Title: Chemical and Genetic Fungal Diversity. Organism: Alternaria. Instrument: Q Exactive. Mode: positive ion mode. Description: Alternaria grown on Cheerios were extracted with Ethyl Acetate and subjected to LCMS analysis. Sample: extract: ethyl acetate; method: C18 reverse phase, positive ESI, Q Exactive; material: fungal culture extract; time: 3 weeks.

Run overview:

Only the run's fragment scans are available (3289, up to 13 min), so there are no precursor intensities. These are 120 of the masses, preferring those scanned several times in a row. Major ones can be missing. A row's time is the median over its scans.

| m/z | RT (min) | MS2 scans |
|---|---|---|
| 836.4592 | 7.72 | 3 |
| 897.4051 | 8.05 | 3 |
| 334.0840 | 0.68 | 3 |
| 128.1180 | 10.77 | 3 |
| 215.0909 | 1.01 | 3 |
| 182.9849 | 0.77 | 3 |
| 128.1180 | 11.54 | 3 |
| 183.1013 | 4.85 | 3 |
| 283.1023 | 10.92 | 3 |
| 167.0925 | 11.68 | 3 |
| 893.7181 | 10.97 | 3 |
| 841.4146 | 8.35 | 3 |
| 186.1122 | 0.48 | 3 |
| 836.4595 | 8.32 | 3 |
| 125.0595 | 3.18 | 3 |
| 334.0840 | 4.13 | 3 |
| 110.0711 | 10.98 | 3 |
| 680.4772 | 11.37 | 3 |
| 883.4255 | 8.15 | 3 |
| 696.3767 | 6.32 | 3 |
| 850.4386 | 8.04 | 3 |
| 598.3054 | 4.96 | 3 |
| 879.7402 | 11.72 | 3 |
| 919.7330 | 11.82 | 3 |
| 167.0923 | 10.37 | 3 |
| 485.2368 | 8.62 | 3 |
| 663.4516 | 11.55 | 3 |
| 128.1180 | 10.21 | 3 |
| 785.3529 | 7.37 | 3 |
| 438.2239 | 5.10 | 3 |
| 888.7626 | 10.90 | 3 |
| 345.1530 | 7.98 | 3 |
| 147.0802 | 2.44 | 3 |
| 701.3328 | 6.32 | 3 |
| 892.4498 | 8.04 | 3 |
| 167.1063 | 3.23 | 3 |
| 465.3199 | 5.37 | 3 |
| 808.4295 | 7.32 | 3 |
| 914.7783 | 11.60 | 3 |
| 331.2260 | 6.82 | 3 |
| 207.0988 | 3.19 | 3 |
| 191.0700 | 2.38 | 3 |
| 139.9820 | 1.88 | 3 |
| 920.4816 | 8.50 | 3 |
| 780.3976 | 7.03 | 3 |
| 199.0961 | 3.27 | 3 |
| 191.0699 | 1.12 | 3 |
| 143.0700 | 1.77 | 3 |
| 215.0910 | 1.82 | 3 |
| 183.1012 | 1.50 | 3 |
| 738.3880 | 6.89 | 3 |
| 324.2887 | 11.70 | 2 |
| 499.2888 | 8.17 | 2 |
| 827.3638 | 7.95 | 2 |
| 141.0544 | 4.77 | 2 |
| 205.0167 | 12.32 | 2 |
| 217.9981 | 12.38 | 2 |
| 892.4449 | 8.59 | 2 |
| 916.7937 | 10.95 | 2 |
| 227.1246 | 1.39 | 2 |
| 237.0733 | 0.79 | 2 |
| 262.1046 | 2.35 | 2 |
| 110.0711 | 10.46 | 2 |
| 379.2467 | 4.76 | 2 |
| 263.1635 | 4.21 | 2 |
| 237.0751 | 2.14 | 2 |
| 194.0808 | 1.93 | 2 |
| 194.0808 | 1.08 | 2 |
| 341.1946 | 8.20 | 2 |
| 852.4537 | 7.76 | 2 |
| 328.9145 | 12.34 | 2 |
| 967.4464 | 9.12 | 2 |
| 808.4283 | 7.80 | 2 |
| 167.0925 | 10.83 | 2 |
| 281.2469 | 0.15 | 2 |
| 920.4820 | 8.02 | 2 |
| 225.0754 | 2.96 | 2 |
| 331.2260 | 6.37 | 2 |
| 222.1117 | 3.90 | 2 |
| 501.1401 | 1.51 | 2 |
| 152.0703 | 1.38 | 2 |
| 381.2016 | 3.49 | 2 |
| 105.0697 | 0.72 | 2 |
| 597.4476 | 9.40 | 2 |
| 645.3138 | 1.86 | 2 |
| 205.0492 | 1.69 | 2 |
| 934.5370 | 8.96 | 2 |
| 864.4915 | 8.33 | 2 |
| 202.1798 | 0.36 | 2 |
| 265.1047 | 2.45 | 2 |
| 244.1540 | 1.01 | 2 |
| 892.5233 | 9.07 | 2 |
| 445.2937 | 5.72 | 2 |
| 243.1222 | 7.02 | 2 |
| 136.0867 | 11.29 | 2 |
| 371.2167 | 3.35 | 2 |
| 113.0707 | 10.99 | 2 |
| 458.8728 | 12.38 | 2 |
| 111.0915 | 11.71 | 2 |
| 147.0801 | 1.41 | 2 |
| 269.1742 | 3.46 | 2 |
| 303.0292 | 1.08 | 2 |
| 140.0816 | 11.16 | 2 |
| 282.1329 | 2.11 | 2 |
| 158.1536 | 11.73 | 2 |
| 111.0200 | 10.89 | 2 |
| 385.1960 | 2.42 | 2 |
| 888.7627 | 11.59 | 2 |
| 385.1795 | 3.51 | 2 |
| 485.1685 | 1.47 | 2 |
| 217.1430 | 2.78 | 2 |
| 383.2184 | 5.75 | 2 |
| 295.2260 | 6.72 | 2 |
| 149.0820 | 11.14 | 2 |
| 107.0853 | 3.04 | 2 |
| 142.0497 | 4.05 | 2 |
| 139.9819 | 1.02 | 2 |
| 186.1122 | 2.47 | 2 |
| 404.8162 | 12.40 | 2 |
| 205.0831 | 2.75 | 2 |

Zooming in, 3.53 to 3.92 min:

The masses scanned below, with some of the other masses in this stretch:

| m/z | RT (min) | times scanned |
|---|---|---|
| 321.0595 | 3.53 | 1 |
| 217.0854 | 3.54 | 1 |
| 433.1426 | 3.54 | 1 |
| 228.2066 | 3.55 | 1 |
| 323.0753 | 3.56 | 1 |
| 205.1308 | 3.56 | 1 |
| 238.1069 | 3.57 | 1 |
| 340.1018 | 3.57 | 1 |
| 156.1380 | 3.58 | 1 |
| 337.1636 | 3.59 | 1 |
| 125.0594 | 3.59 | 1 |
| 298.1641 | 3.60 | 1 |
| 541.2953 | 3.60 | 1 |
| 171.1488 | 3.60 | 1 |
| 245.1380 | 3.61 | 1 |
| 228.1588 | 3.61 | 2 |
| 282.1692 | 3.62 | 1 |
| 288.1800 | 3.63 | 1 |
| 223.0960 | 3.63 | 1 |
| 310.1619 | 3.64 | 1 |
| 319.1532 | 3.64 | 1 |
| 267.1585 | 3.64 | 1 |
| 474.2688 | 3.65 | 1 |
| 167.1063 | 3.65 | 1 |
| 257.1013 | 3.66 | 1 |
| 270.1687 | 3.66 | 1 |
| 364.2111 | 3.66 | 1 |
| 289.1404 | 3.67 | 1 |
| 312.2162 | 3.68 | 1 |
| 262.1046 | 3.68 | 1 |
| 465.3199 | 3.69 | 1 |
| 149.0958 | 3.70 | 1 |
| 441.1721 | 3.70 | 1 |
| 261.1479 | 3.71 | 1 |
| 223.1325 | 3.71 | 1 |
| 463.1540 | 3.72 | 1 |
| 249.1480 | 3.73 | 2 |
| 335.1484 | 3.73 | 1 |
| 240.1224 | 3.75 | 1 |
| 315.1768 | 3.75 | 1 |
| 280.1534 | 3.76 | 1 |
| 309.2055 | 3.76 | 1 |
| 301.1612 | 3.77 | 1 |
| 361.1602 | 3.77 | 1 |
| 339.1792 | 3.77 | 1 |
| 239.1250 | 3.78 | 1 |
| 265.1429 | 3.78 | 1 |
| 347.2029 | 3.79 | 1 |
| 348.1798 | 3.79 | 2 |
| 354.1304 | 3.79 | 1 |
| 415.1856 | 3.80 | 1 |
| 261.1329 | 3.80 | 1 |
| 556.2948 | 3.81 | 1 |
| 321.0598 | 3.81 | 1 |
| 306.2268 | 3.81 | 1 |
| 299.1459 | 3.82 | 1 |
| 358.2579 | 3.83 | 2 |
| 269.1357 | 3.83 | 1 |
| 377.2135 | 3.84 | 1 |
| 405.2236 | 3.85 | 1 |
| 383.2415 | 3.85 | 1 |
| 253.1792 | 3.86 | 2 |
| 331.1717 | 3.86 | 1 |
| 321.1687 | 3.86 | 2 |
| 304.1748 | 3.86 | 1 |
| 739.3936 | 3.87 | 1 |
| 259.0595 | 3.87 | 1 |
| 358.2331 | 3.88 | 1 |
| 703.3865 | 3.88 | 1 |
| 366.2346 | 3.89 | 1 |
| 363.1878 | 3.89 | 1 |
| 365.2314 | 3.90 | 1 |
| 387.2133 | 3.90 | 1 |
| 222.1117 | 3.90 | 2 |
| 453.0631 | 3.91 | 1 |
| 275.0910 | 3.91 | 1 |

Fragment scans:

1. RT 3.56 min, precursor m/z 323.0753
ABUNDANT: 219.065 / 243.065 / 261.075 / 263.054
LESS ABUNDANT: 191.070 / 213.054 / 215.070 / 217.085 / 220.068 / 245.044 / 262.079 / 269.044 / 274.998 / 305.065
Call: Likely formula C15H14O8 ([M+H]+, ion C15H15O8+). Estimated probability 0.99.
Assigned peaks: 191.070 C11H11O3+; 213.054 C13H9O3+; 215.070 C13H11O3+; 217.085 C13H13O3+; 219.065 C12H11O4+; 243.065 C14H11O4+; 245.044 C13H9O5+; 261.075 C14H13O5+; 263.054 C13H11O6+; 269.044 C15H9O5+; 305.065 C15H13O7+
Chance of each structure for C15H14O8 [M+H]+: COc1cc(O)c(C(=O)O)c(C2=CC(=O)OC2(C)CC(=O)O)c1 32%; COc1cc(O)c2c(c1)C1(CC(=O)O)OC(=O)CC1(C)OC2=O 8%; COc1cc(O)c2c(c1)C(=CC(=O)O)C(C)(CC(=O)O)OC2=O 6%; none of these 54%

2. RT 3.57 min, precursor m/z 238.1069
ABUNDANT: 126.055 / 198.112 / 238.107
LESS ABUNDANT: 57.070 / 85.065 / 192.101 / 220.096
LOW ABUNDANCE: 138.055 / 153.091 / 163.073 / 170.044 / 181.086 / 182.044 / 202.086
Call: Likely formula C12H15NO4 ([M+H]+, ion C12H16NO4+). Estimated probability 0.86.
Assigned peaks: 57.070 C4H9+; 85.065 C5H9O+; 126.055 C6H8NO2+; 138.055 C7H8NO2+; 153.091 C9H13O2+; 170.044 C7H8NO4+; 182.044 C8H8NO4+; 192.101 C11H14NO2+; 220.096 C12H14NO3+; 238.107 C12H16NO4+ precursor
Chance of each structure for C12H15NO4 [M+H]+: CC1=CC(=O)C2(OC2C(=O)CC(C)C)C(=O)N1 24%; Fruit rot toxin A, CCC(C)C(=O)C1OC12C(=O)C=C(C)N=C2O 14%; Isoflavipucine, Cc1cc2c(c(O)n1)OC(C(=O)CC(C)C)O2 8%; none of these 54%

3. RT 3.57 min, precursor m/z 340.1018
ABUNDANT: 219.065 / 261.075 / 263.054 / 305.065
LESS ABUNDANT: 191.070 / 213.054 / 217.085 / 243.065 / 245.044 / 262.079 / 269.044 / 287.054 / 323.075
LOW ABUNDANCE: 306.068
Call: Comes out with scan 1, and together they fit one molecule, C15H14O8, as [M+H]+ there and [M+NH4]+ here. So this ion is probably C15H18NO8+.
Assigned peaks: 191.070 C11H11O3+; 213.054 C13H9O3+; 217.085 C13H13O3+; 219.065 C12H11O4+; 243.065 C14H11O4+; 245.044 C13H9O5+; 261.075 C14H13O5+; 263.054 C13H11O6+; 269.044 C15H9O5+; 287.054 C15H11O6+; 305.065 C15H13O7+; 323.075 C15H15O8+

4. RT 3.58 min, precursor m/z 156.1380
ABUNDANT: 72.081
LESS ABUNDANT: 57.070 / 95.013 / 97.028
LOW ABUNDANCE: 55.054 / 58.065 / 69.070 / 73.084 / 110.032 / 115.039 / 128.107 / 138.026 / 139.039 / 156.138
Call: Ion formula C9H18NO+; adduct and structure open. Estimated probability 1.00.
Assigned peaks: 57.070 C4H9+; 58.065 C3H8N+; 72.081 C4H10N+; 156.138 C9H18NO+ precursor

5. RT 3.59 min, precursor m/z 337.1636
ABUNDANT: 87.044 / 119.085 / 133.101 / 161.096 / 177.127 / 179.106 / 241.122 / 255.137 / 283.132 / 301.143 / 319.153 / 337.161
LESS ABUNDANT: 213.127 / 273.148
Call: Likely formula C18H24O6 ([M+H]+, ion C18H25O6+). Estimated probability 0.80.
Assigned peaks: 87.044 C4H7O2+; 119.085 C9H11+; 133.101 C10H13+; 161.096 C11H13O+; 177.127 C12H17O+; 179.106 C11H15O2+; 213.127 C15H17O+; 241.122 C16H17O2+; 255.137 C17H19O2+; 273.148 C17H21O3+; 283.132 C18H19O3+; 301.143 C18H21O4+; 319.153 C18H23O5+; 337.161 C18H25O6+ precursor

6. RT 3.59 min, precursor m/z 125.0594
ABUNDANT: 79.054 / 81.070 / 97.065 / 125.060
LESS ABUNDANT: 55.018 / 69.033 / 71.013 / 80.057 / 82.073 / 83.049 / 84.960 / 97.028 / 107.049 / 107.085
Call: Ion formula C7H9O2+; adduct and structure open. Estimated probability 0.99.
Assigned peaks: 55.018 C3H3O+; 69.033 C4H5O+; 71.013 C3H3O2+; 79.054 C6H7+; 81.070 C6H9+; 83.049 C5H7O+; 97.028 C5H5O2+; 97.065 C6H9O+; 107.049 C7H7O+; 125.060 C7H9O2+ precursor

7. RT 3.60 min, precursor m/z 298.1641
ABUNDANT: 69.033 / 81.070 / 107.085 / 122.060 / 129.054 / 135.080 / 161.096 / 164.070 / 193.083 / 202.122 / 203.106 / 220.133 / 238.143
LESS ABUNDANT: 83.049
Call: Ion formula C15H24NO5+; adduct and structure open. Estimated probability 1.00.
Assigned peaks: 69.033 C4H5O+; 81.070 C6H9+; 83.049 C5H7O+; 107.085 C8H11+; 122.060 C7H8NO+; 129.054 C6H9O3+; 135.080 C9H11O+; 161.096 C11H13O+; 164.070 C9H10NO2+; 202.122 C13H16NO+; 203.106 C13H15O2+; 220.133 C13H18NO2+; 238.143 C13H20NO3+

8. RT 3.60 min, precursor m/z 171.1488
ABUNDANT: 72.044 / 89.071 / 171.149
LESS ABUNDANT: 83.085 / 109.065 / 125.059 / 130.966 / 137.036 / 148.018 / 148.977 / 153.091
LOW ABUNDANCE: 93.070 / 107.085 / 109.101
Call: Likely formula C9H18N2O ([M+H]+, ion C9H19N2O+). Estimated probability 0.96.
Assigned peaks: 72.044 C3H6NO+; 83.085 C6H11+; 89.071 C3H9N2O+; 93.070 C7H9+; 107.085 C8H11+; 109.101 C8H13+; 171.149 C9H19N2O+ precursor

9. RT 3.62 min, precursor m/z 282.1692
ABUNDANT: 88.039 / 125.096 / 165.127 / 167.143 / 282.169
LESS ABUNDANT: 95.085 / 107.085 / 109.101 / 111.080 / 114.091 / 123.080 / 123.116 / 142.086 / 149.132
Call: Ion formula C15H24NO4+; adduct and structure open. Estimated probability 0.99.
Assigned peaks: 88.039 C3H6NO2+; 95.085 C7H11+; 107.085 C8H11+; 109.101 C8H13+; 111.080 C7H11O+; 114.091 C6H12NO+; 123.080 C8H11O+; 123.116 C9H15+; 125.096 C8H13O+; 142.086 C7H12NO2+; 149.132 C11H17+; 165.127 C11H17O+; 167.143 C11H19O+; 282.169 C15H24NO4+ precursor

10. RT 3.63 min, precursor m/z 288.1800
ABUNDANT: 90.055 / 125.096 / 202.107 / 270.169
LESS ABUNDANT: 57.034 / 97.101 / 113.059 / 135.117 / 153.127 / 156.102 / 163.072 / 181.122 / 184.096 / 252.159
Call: Likely formula C14H25NO5 ([M+H]+, ion C14H26NO5+). Estimated probability 0.96.
Assigned peaks: 57.034 C3H5O+; 90.055 C3H8NO2+; 97.101 C7H13+; 113.059 C6H9O2+; 125.096 C8H13O+; 135.117 C10H15+; 153.127 C10H17O+; 156.102 C8H14NO2+; 181.122 C11H17O2+; 184.096 C9H14NO3+; 202.107 C9H16NO4+; 252.159 C14H22NO3+; 270.169 C14H24NO4+

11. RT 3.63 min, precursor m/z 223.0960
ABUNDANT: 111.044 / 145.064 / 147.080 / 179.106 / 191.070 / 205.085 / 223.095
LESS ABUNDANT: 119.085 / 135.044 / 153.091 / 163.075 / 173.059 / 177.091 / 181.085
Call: Ion formula C12H15O4+; adduct and structure open. Estimated probability 1.00.
Assigned peaks: 111.044 C6H7O2+; 119.085 C9H11+; 135.044 C8H7O2+; 145.064 C10H9O+; 147.080 C10H11O+; 153.091 C9H13O2+; 163.075 C10H11O2+; 173.059 C11H9O2+; 177.091 C11H13O2+; 179.106 C11H15O2+; 181.085 C10H13O3+; 191.070 C11H11O3+; 205.085 C12H13O3+; 223.095 C12H15O4+ precursor

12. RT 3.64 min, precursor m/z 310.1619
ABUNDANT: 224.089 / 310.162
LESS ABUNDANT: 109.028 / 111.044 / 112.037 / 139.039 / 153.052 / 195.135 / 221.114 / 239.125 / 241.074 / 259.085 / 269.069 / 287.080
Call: Comes out with scan 10, and the two masses fit one molecule, C14H25NO5, as [M+H]+ there and [M+Na]+ here. So this ion is probably C14H25NNaO5+.
Assigned peaks: 109.028 C6H5O2+; 111.044 C6H7O2+; 112.037 C3H7NNaO2+; 139.039 C7H7O3+; 153.052 C6H10NaO3+; 195.135 C10H20NaO2+; 221.114 C11H18NaO3+; 224.089 C9H15NNaO4+; 239.125 C11H20NaO4+; 310.162 C14H25NNaO5+ precursor

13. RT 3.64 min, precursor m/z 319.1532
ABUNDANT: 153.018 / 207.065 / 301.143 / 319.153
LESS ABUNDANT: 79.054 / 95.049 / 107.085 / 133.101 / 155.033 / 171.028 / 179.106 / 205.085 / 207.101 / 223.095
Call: Ion formula C18H23O5+; adduct and structure open. Estimated probability 1.00.
Assigned peaks: 79.054 C6H7+; 95.049 C6H7O+; 107.085 C8H11+; 133.101 C10H13+; 153.018 C7H5O4+; 155.033 C7H7O4+; 171.028 C7H7O5+; 179.106 C11H15O2+; 205.085 C12H13O3+; 207.065 C11H11O4+; 207.101 C12H15O3+; 223.095 C12H15O4+; 301.143 C18H21O4+; 319.153 C18H23O5+ precursor

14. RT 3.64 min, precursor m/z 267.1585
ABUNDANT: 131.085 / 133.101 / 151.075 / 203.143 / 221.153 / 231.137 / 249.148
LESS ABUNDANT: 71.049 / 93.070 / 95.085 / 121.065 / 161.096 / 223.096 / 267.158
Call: Ion formula C15H23O4+; adduct and structure open. Estimated probability 1.00.
Assigned peaks: 71.049 C4H7O+; 93.070 C7H9+; 95.085 C7H11+; 121.065 C8H9O+; 131.085 C10H11+; 133.101 C10H13+; 151.075 C9H11O2+; 161.096 C11H13O+; 203.143 C14H19O+; 221.153 C14H21O2+; 223.096 C12H15O4+; 231.137 C15H19O2+; 249.148 C15H21O3+; 267.158 C15H23O4+ precursor

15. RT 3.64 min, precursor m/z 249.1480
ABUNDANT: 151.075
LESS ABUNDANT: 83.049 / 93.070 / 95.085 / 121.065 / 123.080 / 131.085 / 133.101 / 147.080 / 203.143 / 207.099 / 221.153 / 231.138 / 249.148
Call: Ion formula C15H21O3+; adduct and structure open. Estimated probability 1.00.
Assigned peaks: 83.049 C5H7O+; 93.070 C7H9+; 95.085 C7H11+; 121.065 C8H9O+; 123.080 C8H11O+; 131.085 C10H11+; 133.101 C10H13+; 147.080 C10H11O+; 151.075 C9H11O2+; 203.143 C14H19O+; 221.153 C14H21O2+; 231.138 C15H19O2+; 249.148 C15H21O3+ precursor

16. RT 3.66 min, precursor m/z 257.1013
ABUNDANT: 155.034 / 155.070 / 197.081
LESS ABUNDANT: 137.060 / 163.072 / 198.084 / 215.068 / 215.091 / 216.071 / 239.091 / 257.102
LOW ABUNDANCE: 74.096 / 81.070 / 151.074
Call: Likely formula C12H16O6 ([M+H]+, ion C12H17O6+). Estimated probability 0.86.
Assigned peaks: 137.060 C8H9O2+; 155.034 C7H7O4+; 155.070 C8H11O3+; 197.081 C10H13O4+; 215.091 C10H15O5+; 239.091 C12H15O5+; 257.102 C12H17O6+ precursor

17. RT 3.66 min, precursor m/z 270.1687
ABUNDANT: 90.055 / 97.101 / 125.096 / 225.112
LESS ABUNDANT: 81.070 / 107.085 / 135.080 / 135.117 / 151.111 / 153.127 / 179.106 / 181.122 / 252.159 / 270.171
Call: Comes out with scan 10, and the two masses fit one molecule, C14H25NO5, as [M+H]+ there and [M+H-H2O]+ here. That would make the ion C14H24NO4+.
Assigned peaks: 81.070 C6H9+; 90.055 C3H8NO2+; 97.101 C7H13+; 107.085 C8H11+; 125.096 C8H13O+; 135.080 C9H11O+; 135.117 C10H15+; 151.111 C10H15O+; 153.127 C10H17O+; 179.106 C11H15O2+; 181.122 C11H17O2+; 225.112 C12H17O4+; 252.159 C14H22NO3+; 270.171 C14H24NO4+ precursor
Chance of each structure for C14H23NO4 [M+H]+: CCCCC=C(C)C(=O)C(C)C(=O)NC(C)C(=O)O (in silico) 10%; none of these 90%

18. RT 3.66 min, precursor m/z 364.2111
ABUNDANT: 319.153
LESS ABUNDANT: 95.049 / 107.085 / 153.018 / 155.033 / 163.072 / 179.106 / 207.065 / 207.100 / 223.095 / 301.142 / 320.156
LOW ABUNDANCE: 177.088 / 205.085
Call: Ion formula C20H30NO5+; adduct and structure open. Estimated probability 0.98.
Assigned peaks: 95.049 C6H7O+; 107.085 C8H11+; 153.018 C7H5O4+; 155.033 C7H7O4+; 179.106 C11H15O2+; 207.065 C11H11O4+; 223.095 C12H15O4+; 301.142 C18H21O4+; 319.153 C18H23O5+

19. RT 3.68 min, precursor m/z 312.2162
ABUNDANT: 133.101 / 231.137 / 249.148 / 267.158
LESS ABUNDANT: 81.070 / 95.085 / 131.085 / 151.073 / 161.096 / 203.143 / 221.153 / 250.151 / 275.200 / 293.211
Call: Ion formula C17H30NO4+; adduct and structure open. Estimated probability 0.98.
Assigned peaks: 81.070 C6H9+; 95.085 C7H11+; 131.085 C10H11+; 133.101 C10H13+; 161.096 C11H13O+; 203.143 C14H19O+; 221.153 C14H21O2+; 231.137 C15H19O2+; 249.148 C15H21O3+; 267.158 C15H23O4+

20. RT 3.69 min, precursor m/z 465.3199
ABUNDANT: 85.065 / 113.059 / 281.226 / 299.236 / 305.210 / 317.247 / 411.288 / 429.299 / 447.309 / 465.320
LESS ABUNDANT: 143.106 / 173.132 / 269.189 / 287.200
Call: Ion formula C27H45O6+; adduct and structure open. Estimated probability 1.00.
Assigned peaks: 85.065 C5H9O+; 113.059 C6H9O2+; 143.106 C8H15O2+; 173.132 C13H17+; 287.200 C19H27O2+; 299.236 C21H31O+; 305.210 C19H29O3+; 317.247 C21H33O2+; 411.288 C27H39O3+; 429.299 C27H41O4+; 447.309 C27H43O5+; 465.320 C27H45O6+ precursor

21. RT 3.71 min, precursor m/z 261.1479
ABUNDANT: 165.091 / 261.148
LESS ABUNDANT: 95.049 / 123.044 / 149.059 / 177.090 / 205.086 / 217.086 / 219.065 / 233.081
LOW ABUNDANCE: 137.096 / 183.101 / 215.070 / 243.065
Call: Ion formula C16H21O3+; adduct and structure open. Estimated probability 0.99.
Assigned peaks: 95.049 C6H7O+; 123.044 C7H7O2+; 137.096 C9H13O+; 149.059 C9H9O2+; 165.091 C10H13O2+; 177.090 C11H13O2+; 183.101 C10H15O3+; 205.086 C12H13O3+; 217.086 C13H13O3+; 261.148 C16H21O3+ precursor

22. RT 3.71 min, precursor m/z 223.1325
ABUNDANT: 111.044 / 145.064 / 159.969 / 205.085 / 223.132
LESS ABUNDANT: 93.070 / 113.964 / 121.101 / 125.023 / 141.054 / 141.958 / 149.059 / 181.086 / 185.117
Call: Ion formula C13H19O3+; adduct and structure open. Estimated probability 0.99.
Assigned peaks: 93.070 C7H9+; 111.044 C6H7O2+; 121.101 C9H13+; 125.023 C6H5O3+; 141.054 C7H9O3+; 145.064 C10H9O+; 149.059 C9H9O2+; 181.086 C10H13O3+; 185.117 C10H17O3+; 223.132 C13H19O3+ precursor

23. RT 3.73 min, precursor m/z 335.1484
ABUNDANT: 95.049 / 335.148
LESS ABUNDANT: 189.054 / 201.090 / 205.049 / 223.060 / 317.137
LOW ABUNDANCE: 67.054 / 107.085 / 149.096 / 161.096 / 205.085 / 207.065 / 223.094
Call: Likely formula C18H22O6 ([M+H]+, ion C18H23O6+). Estimated probability 0.80.
Assigned peaks: 67.054 C5H7+; 95.049 C6H7O+; 107.085 C8H11+; 149.096 C10H13O+; 161.096 C11H13O+; 189.054 C11H9O3+; 201.090 C13H13O2+; 205.049 C11H9O4+; 205.085 C12H13O3+; 207.065 C11H11O4+; 223.060 C11H11O5+; 317.137 C18H21O5+; 335.148 C18H23O6+ precursor

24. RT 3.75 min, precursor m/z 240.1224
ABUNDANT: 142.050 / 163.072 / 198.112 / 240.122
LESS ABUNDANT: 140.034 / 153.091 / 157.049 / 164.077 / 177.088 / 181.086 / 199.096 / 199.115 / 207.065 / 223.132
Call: Likely formula C12H17NO4 ([M+H]+, ion C12H18NO4+). Estimated probability 0.94.
Assigned peaks: 140.034 C6H6NO3+; 142.050 C6H8NO3+; 153.091 C9H13O2+; 157.049 C7H9O4+; 181.086 C10H13O3+; 198.112 C10H16NO3+; 199.096 C10H15O4+; 240.122 C12H18NO4+ precursor

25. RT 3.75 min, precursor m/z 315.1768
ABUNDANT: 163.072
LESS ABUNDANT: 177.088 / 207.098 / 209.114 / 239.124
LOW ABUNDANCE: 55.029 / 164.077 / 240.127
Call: Ion formula C12H23N6O4+; adduct and structure open. Another ion of the same compound would help confirm this. Estimated probability 0.95.
Assigned peaks: 163.072 C6H7N6+; 209.114 C8H13N6O+; 239.124 C9H15N6O2+

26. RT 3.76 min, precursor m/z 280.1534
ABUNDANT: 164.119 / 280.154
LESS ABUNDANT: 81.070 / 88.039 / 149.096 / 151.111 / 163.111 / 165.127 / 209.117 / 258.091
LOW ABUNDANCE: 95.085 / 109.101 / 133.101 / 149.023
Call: Ion formula C15H22NO4+; adduct and structure open. Estimated probability 0.98.
Assigned peaks: 81.070 C6H9+; 88.039 C3H6NO2+; 95.085 C7H11+; 109.101 C8H13+; 133.101 C10H13+; 149.096 C10H13O+; 151.111 C10H15O+; 163.111 C11H15O+; 164.119 C11H16O+•; 165.127 C11H17O+; 209.117 C12H17O3+; 280.154 C15H22NO4+ precursor

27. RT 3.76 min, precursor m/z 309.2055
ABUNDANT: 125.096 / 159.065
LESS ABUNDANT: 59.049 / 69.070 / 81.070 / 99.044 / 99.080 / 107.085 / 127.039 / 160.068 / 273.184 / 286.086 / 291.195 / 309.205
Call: Ion formula C18H29O4+; adduct and structure open. Estimated probability 0.98.
Assigned peaks: 59.049 C3H7O+; 69.070 C5H9+; 81.070 C6H9+; 99.044 C5H7O2+; 99.080 C6H11O+; 107.085 C8H11+; 125.096 C8H13O+; 127.039 C6H7O3+; 159.065 C7H11O4+; 273.184 C18H25O2+; 291.195 C18H27O3+; 309.205 C18H29O4+ precursor

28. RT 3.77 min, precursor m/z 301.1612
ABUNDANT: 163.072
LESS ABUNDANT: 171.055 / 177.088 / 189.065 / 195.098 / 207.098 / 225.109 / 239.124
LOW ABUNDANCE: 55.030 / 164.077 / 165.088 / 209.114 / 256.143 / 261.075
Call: Likely formula C11H20N6O4 ([M+H]+, ion C11H21N6O4+). Estimated probability 0.93.
Assigned peaks: 163.072 C6H7N6+; 195.098 C7H11N6O+; 207.098 C8H11N6O+; 209.114 C8H13N6O+; 225.109 C8H13N6O2+; 239.124 C9H15N6O2+
Chance of each structure: COCNc1nc(N(CO)COC)nc(N(CO)COC)n1 as [M+H-H2O]+ 18%; COCNc1nc(NC(C)=O)nc(N(COC)COC)n1 as [M+H]+ 7%; COCN(CO)c1nc(NCO)nc(N(COC)COC)n1 as [M+H-H2O]+ 6%; COCNc1nc(N(C)COC)nc(N(C=O)COC)n1 as [M+H]+ 4%; none of these 65%

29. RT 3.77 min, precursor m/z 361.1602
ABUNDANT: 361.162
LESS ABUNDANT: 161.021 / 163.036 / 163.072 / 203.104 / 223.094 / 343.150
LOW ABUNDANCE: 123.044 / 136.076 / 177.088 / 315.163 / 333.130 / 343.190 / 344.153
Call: Likely formula C18H26O6 ([M+Na]+, ion C18H26NaO6+). Estimated probability 0.93.
Assigned peaks: 123.044 C7H7O2+; 161.021 C7H6NaO3+; 163.036 C7H8NaO3+; 163.072 C8H12NaO2+; 177.088 C9H14NaO2+; 203.104 C11H16NaO2+; 223.094 C10H16NaO4+; 333.130 C16H22NaO6+; 343.150 C18H24NaO5+; 361.162 C18H26NaO6+ precursor

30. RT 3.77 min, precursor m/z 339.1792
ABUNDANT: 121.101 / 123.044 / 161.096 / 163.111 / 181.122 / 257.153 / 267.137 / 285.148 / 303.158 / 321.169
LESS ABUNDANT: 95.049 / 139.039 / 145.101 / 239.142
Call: Appears at about the same time as scan 29, and the two masses fit one molecule, C18H26O6, as [M+Na]+ there and [M+H]+ here. So this ion is probably C18H27O6+.
Assigned peaks: 95.049 C6H7O+; 121.101 C9H13+; 123.044 C7H7O2+; 139.039 C7H7O3+; 145.101 C11H13+; 161.096 C11H13O+; 163.111 C11H15O+; 181.122 C11H17O2+; 239.142 C17H19O+; 257.153 C17H21O2+; 267.137 C18H19O2+; 285.148 C18H21O3+; 303.158 C18H23O4+; 321.169 C18H25O5+

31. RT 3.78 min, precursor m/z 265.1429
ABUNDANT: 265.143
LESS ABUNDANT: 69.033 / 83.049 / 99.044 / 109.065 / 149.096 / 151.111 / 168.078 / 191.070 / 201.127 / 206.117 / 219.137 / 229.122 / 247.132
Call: Ion formula C15H21O4+; adduct and structure open. Estimated probability 0.99.
Assigned peaks: 69.033 C4H5O+; 83.049 C5H7O+; 99.044 C5H7O2+; 109.065 C7H9O+; 149.096 C10H13O+; 151.111 C10H15O+; 168.078 C9H12O3+•; 191.070 C11H11O3+; 201.127 C14H17O+; 219.137 C14H19O2+; 229.122 C15H17O2+; 247.132 C15H19O3+; 265.143 C15H21O4+ precursor

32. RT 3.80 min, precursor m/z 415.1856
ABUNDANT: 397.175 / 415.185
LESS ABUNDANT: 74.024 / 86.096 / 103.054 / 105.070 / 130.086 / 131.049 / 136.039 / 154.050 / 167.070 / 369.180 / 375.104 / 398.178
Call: Likely formula C22H26N2O6 ([M+H]+, ion C22H27N2O6+). Estimated probability 0.99.
Assigned peaks: 74.024 C2H4NO2+; 86.096 C5H12N+; 103.054 C8H7+; 105.070 C8H9+; 130.086 C6H12NO2+; 131.049 C9H7O+; 136.039 C7H6NO2+; 154.050 C7H8NO3+; 167.070 C9H11O3+; 369.180 C21H25N2O4+; 397.175 C22H25N2O5+; 415.185 C22H27N2O6+ precursor

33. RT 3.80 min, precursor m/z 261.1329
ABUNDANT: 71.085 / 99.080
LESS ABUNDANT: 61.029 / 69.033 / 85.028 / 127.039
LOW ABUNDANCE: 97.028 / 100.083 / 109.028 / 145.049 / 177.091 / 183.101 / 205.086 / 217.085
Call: Ion formula C12H21O6+; adduct and structure open. Estimated probability 1.00.
Assigned peaks: 61.029 C2H5O2+; 69.033 C4H5O+; 71.085 C5H11+; 85.028 C4H5O2+; 97.028 C5H5O2+; 99.080 C6H11O+; 127.039 C6H7O3+

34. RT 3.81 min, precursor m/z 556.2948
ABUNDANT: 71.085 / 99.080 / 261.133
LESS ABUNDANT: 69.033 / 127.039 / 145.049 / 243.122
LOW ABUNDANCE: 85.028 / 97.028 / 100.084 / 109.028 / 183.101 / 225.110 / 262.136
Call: Likely formula C24H42O13 ([M+NH4]+, ion C24H46NO13+). Estimated probability 0.99.
Assigned peaks: 69.033 C4H5O+; 71.085 C5H11+; 85.028 C4H5O2+; 99.080 C6H11O+; 127.039 C6H7O3+; 145.049 C6H9O4+; 183.101 C10H15O3+; 243.122 C12H19O5+; 261.133 C12H21O6+
Chance of each structure for C24H42O13 [M+NH4]+: CCC(C)CC(=O)OC1C(CO)OC(OC2(CO)OC(CO)C(O)C2O)C(OC(=O)CC(C)CC)C1O 8%; CCCCCC(=O)OC1C(O)OC(COC2OC(CO)C(OC(=O)CCCCC)C(O)C2O)C(O)C1O 4%; CCCCCC(=O)OCC1OC(OC2OC(COC(=O)CCCCC)C(O)C(O)C2O)C(O)C(O)C1O 4%; CCCCCC(=O)OC1C(O)C(O)OC(COC2OC(CO)C(O)C(OC(=O)CCCCC)C2O)C1O 3%; none of these 81%

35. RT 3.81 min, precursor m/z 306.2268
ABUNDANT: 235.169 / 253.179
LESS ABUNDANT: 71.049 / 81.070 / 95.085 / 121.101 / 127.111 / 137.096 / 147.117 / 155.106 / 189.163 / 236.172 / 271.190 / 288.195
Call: Likely formula C15H28O5 ([M+NH4]+, ion C15H32NO5+). Estimated probability 0.98.
Assigned peaks: 71.049 C4H7O+; 81.070 C6H9+; 95.085 C7H11+; 121.101 C9H13+; 127.111 C8H15O+; 137.096 C9H13O+; 147.117 C11H15+; 155.106 C9H15O2+; 189.163 C14H21+; 235.169 C15H23O2+; 253.179 C15H25O3+; 271.190 C15H27O4+

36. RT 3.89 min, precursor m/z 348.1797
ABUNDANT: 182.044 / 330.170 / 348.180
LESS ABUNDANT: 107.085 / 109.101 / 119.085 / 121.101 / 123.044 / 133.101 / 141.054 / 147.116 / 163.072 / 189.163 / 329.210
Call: Likely formula C19H25NO5 ([M+H]+, ion C19H26NO5+). Estimated probability 0.95.
Assigned peaks: 107.085 C8H11+; 109.101 C8H13+; 119.085 C9H11+; 121.101 C9H13+; 123.044 C7H7O2+; 133.101 C10H13+; 141.054 C7H9O3+; 147.116 C11H15+; 182.044 C8H8NO4+; 189.163 C14H21+; 330.170 C19H24NO4+; 348.180 C19H26NO5+ precursor

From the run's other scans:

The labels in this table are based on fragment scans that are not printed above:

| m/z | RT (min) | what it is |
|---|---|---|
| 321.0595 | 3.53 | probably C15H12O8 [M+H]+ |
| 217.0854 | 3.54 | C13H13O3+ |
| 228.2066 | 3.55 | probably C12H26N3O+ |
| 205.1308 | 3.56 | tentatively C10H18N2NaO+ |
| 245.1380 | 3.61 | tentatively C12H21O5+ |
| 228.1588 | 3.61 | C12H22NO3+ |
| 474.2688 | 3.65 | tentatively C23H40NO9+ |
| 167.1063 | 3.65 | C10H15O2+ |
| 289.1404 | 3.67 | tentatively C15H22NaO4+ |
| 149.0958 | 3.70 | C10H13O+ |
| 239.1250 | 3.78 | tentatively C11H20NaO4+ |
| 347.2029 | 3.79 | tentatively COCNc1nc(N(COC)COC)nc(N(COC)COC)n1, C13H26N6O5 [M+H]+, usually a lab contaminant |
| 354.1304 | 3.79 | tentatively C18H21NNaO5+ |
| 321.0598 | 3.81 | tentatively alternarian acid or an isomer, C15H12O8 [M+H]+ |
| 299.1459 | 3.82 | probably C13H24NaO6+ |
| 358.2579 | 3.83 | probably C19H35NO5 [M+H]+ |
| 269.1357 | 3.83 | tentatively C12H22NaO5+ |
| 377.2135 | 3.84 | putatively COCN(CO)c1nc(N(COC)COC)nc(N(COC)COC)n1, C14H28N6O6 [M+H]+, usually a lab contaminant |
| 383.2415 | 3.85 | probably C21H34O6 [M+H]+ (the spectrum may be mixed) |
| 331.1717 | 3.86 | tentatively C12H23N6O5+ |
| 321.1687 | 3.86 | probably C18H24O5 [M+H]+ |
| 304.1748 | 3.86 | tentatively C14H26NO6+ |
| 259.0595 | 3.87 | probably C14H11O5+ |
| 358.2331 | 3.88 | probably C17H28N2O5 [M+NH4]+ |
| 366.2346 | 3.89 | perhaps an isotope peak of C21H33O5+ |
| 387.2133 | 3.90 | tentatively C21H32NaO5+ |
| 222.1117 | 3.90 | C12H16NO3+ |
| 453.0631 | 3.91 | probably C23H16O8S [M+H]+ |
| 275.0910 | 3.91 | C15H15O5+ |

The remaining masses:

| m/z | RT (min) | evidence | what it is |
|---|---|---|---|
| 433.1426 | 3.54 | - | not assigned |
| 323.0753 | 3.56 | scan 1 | probably C15H14O8 [M+H]+ |
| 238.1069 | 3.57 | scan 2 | probably C12H15NO4 [M+H]+ |
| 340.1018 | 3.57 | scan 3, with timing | probably [M+NH4]+ of the molecule that gives 323.0753 (C15H14O8) |
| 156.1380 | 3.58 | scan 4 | C9H18NO+ |
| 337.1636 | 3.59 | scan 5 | probably C18H24O6 [M+H]+ |
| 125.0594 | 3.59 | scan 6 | C7H9O2+ |
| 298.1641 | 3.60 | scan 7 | C15H24NO5+ |
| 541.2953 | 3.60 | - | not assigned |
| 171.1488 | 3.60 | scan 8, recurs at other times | probably C9H18N2O [M+H]+ (perhaps background, or a peak's tail) |
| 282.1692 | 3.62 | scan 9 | C15H24NO4+ |
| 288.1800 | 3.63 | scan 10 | probably C14H25NO5 [M+H]+ |
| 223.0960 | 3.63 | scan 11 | C12H15O4+ |
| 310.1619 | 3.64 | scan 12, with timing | probably [M+Na]+ of the molecule that gives 288.1800 (C14H25NO5) |
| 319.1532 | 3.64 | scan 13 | C18H23O5+ |
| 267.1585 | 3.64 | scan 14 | C15H23O4+ |
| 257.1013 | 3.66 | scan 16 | probably C12H16O6 [M+H]+ |
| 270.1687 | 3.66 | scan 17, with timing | probably [M+H-H2O]+ of the molecule that gives 288.1800 (C14H25NO5) |
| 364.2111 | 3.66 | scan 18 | C20H30NO5+ |
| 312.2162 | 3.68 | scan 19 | C17H30NO4+ |
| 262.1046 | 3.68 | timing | probably [M+Na]+ of the molecule that gives 240.1224 (C12H17NO4) |
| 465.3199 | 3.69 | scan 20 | C27H45O6+ |
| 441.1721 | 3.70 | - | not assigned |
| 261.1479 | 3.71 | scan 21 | C16H21O3+ |
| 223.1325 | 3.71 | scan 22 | C13H19O3+ |
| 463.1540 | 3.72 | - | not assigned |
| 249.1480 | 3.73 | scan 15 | C15H21O3+ |
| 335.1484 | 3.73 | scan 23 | probably C18H22O6 [M+H]+ |
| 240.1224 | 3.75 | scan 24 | probably C12H17NO4 [M+H]+ |
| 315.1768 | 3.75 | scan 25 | probably C12H23N6O4+ |
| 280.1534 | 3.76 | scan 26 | C15H22NO4+ |
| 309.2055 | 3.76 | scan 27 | C18H29O4+ |
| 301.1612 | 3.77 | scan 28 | probably C11H20N6O4 [M+H]+ |
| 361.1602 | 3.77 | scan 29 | probably C18H26O6 [M+Na]+ |
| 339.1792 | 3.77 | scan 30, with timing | probably [M+H]+ of the molecule that gives 361.1602 (C18H26O6) |
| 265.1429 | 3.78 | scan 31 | C15H21O4+ |
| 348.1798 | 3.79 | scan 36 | probably C19H25NO5 [M+H]+ |
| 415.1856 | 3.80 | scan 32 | probably C22H26N2O6 [M+H]+ |
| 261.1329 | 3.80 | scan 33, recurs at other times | C12H21O6+ (perhaps background, or a peak's tail) |
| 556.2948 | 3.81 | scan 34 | probably C24H42O13 [M+NH4]+ |
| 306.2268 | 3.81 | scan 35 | probably C15H28O5 [M+NH4]+ |
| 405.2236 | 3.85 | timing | probably [M+Na]+ of the molecule that gives 383.2415 (C21H34O6) |
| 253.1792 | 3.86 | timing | probably [M+H-2H2O]+ of the molecule that gives 306.2268 (C15H28O5) |
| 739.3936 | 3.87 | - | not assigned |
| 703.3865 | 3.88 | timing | probably [2M+Na]+ of the molecule that gives 358.2331 (C17H28N2O5) |
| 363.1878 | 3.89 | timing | probably [M+Na]+ of the molecule that gives 358.2331 (C17H28N2O5) |
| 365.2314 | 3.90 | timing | probably [M+H-H2O]+ of the molecule that gives 383.2415 (C21H34O6) |

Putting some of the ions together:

- At 3.56 min, 2 masses probably come from one molecule, C15H14O8: 323.0753 [M+H]+ and 340.1018 [M+NH4]+.
- At 3.63 min, 3 masses probably come from one molecule, C14H25NO5: 288.1800 [M+H]+, 310.1619 [M+Na]+ and 270.1687 [M+H-H2O]+.
- At 3.75 min, 2 masses probably come from one molecule, C12H17NO4: 240.1224 [M+H]+ and 262.1046 [M+Na]+.
- At 3.77 min, 2 masses probably come from one molecule, C18H26O6: 361.1602 [M+Na]+ and 339.1792 [M+H]+.
- At 3.81 min, 2 masses probably come from one molecule, C15H28O5: 306.2268 [M+NH4]+ and 253.1792 [M+H-2H2O]+.
- At 3.85 min, 3 masses probably come from one molecule, C21H34O6: 383.2415 [M+H]+, 405.2236 [M+Na]+ and 365.2314 [M+H-H2O]+.
- At 3.88 min, 3 masses probably come from one molecule, C17H28N2O5: 358.2331 [M+NH4]+, 363.1878 [M+Na]+ and 703.3865 [2M+Na]+.